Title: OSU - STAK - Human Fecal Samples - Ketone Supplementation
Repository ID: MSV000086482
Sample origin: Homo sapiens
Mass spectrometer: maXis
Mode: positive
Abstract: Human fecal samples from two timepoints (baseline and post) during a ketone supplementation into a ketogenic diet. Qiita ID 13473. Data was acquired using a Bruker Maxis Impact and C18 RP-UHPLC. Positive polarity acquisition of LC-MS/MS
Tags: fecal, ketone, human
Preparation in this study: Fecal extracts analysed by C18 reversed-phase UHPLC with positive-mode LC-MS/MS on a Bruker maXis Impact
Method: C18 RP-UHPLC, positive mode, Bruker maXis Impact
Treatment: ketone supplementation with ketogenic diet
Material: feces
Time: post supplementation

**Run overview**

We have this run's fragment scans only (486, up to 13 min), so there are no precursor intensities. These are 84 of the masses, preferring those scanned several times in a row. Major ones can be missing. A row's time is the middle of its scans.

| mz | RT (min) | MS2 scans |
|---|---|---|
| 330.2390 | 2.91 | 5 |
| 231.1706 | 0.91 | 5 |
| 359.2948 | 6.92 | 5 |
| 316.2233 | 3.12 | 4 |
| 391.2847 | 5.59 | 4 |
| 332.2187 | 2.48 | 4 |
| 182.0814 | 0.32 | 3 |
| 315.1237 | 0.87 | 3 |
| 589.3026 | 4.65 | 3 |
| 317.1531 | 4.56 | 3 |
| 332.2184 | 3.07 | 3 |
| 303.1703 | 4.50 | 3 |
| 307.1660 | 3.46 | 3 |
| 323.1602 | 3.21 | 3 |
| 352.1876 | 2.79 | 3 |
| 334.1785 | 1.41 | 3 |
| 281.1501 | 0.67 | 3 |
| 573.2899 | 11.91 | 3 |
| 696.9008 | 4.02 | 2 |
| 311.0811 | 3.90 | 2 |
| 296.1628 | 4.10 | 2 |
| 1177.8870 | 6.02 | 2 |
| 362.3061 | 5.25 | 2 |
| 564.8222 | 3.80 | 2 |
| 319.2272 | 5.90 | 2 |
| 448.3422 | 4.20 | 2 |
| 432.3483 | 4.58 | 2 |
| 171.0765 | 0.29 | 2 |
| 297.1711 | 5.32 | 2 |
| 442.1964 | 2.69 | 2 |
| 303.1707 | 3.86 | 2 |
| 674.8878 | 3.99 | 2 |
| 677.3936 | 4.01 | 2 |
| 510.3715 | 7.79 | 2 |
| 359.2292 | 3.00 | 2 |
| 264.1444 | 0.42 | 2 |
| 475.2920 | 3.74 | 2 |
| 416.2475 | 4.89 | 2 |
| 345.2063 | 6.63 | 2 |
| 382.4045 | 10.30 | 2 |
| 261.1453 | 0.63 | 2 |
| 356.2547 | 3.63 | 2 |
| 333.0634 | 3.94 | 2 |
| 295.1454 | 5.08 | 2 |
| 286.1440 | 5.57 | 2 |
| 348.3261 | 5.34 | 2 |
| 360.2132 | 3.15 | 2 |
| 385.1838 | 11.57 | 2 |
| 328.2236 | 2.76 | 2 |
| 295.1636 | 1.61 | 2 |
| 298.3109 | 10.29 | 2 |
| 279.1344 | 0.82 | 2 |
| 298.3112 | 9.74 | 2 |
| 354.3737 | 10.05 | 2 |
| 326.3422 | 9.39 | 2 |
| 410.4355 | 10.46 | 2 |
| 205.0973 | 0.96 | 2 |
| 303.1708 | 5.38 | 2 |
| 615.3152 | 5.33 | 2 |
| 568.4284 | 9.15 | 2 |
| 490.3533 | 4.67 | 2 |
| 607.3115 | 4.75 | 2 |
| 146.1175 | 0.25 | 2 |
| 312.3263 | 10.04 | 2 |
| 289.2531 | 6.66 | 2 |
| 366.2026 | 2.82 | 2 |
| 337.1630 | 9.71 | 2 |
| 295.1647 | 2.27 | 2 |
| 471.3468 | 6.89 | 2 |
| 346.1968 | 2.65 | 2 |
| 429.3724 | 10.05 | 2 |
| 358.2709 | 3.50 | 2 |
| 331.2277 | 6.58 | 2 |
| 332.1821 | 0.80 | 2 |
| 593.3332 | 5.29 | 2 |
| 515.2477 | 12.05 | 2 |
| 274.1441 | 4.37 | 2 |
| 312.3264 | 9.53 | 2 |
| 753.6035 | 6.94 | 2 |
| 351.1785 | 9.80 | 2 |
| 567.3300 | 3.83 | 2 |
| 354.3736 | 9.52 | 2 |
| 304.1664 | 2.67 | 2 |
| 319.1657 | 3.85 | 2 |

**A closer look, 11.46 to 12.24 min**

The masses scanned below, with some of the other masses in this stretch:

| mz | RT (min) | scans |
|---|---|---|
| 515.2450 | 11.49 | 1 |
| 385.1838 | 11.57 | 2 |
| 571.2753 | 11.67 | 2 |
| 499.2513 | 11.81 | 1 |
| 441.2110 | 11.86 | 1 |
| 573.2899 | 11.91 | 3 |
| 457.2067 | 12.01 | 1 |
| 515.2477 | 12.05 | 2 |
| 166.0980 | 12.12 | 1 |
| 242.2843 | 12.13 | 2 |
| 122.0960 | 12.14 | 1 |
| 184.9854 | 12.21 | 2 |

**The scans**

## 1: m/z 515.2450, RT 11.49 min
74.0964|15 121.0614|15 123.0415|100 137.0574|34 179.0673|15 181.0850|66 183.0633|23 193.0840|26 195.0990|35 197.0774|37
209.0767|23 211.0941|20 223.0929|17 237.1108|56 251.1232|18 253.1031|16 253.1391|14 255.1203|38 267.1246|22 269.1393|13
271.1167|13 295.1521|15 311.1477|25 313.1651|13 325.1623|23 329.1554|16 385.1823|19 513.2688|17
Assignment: Tentative composition C21H35N6O9+. This spectrum alone may not be enough to confirm it. Confidence 0.73.
Annotated peaks: 74.0964: C4H12N+; 121.0614: C3H9N2O3+; 179.0673: C6H7N6O+; 181.0850: C10H13O3+; 183.0633: C7H9N3O3+•; 193.0840: C9H11N3O2+•; 195.0990: C7H11N6O+; 197.0774: C6H9N6O2+; 211.0941: C7H11N6O2+; 237.1108: C13H17O4+; 251.1232: C9H19N2O6+; 253.1391: C9H21N2O6+; 255.1203: C9H15N6O3+; 269.1393: C15H17N4O+; 271.1167: C13H19O6+; 311.1477: C16H23O6+; 313.1651: C16H25O6+; 385.1823: C15H25N6O6+

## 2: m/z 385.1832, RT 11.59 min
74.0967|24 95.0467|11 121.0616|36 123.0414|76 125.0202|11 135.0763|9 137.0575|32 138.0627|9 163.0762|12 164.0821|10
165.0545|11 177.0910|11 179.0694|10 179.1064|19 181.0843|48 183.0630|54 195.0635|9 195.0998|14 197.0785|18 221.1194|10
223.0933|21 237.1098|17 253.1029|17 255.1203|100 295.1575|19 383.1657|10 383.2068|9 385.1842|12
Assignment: Tentative composition C17H30NaO8+. Confidence 0.60.
Annotated peaks: 95.0467: C4H8NaO+; 121.0616: C6H10NaO+; 123.0414: C5H8NaO2+; 125.0202: C4H6NaO3+; 137.0575: C6H10NaO2+; 164.0821: C10H12O2+•; 165.0545: C9H9O3+; 177.0910: C11H13O2+; 179.0694: C10H11O3+; 179.1064: C11H15O2+; 183.0630: C7H12NaO4+; 197.0785: C8H14NaO4+; 223.0933: C10H16NaO4+; 237.1098: C11H18NaO4+; 255.1203: C11H20NaO5+; 385.1842: C17H30NaO8+ precursor

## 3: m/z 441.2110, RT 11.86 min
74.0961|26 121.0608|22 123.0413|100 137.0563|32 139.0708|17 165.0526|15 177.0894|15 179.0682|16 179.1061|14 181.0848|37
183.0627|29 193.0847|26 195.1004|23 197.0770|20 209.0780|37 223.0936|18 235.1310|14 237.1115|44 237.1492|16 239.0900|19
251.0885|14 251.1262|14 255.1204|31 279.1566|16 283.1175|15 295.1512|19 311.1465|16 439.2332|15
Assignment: Mass differences fit C6H10O4 to 295.1512, C6H10O5 to 279.1566. Low-mass fragments fit 74.0961 C4H12N+.

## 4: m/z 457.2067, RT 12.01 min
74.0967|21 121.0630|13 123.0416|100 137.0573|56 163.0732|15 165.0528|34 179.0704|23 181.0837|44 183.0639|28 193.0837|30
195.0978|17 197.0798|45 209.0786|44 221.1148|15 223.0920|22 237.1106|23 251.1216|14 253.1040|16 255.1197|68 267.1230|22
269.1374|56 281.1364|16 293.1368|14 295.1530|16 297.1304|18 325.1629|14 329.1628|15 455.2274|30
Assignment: Tentative composition C20H34NaO10+. A better scan would help confirm this. Confidence 0.71.
Annotated peaks: 121.0630: C6H10NaO+; 123.0416: C5H8NaO2+; 137.0573: C6H10NaO2+; 163.0732: C8H12NaO2+; 165.0528: C7H10NaO3+; 179.0704: C10H11O3+; 181.0837: C8H14NaO3+; 183.0639: C9H11O4+; 193.0837: C9H14NaO3+; 195.0978: C9H16NaO3+; 197.0798: C10H13O4+; 209.0786: C9H14NaO4+; 221.1148: C11H18NaO3+; 237.1106: C13H17O4+; 253.1040: C11H18NaO5+; 255.1197: C11H20NaO5+; 267.1230: C14H19O5+; 269.1374: C14H21O5+; 281.1364: C13H22NaO5+; 295.1530: C16H23O5+; 297.1304: C13H22NaO6+; 325.1629: C17H25O6+

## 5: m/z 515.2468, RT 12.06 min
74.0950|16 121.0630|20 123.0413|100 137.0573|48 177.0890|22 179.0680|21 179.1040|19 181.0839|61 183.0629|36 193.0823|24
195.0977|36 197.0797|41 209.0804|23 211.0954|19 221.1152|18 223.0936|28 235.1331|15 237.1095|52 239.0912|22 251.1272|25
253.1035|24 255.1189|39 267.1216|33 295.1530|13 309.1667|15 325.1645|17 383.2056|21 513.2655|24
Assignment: Tentative composition C21H35N6O9+. This spectrum alone may not be enough to confirm it. Confidence 0.79.
Annotated peaks: 121.0630: C6H7N3+•; 177.0890: C9H11N3O+•; 179.0680: C6H7N6O+; 179.1040: C7H11N6+; 181.0839: C8H11N3O2+•; 197.0797: C10H13O4+; 209.0804: C11H13O4+; 211.0954: C11H15O4+; 221.1152: C11H15N3O2+•; 223.0936: C8H11N6O2+; 235.1331: C14H19O3+; 237.1095: C9H13N6O2+; 251.1272: C14H19O4+; 267.1216: C14H19O5+; 295.1530: C16H23O5+; 309.1667: C13H21N6O3+

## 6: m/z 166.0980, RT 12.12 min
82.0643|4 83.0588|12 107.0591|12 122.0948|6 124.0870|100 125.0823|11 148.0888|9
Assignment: C8H12N3O+; most likely C8H11N3O as [M+H]+. No structure assigned. A better scan would help confirm this. Confidence 0.79.
Annotated peaks: 82.0643: C5H8N+; 124.0870: C6H10N3+

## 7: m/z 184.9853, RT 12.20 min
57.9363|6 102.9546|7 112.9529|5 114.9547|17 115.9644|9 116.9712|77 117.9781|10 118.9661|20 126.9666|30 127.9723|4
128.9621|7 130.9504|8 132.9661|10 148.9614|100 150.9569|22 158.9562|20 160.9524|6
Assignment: Likely inorganic or metal-containing ion. Confidence 0.80.

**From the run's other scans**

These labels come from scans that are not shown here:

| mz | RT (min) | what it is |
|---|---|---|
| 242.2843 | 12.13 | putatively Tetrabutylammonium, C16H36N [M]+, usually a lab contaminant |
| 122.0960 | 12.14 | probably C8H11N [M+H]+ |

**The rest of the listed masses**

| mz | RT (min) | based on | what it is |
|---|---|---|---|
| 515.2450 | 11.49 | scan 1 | tentatively C21H35N6O9+ |
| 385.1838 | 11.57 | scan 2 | tentatively C17H30NaO8+ |
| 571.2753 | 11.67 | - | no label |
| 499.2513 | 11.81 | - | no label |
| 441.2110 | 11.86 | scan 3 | no label |
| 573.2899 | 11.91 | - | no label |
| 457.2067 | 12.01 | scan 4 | tentatively C20H34NaO10+ |
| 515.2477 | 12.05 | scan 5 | tentatively C21H35N6O9+ |
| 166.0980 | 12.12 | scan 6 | probably C8H11N3O [M+H]+ |
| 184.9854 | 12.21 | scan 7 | probably an inorganic or metal-containing ion |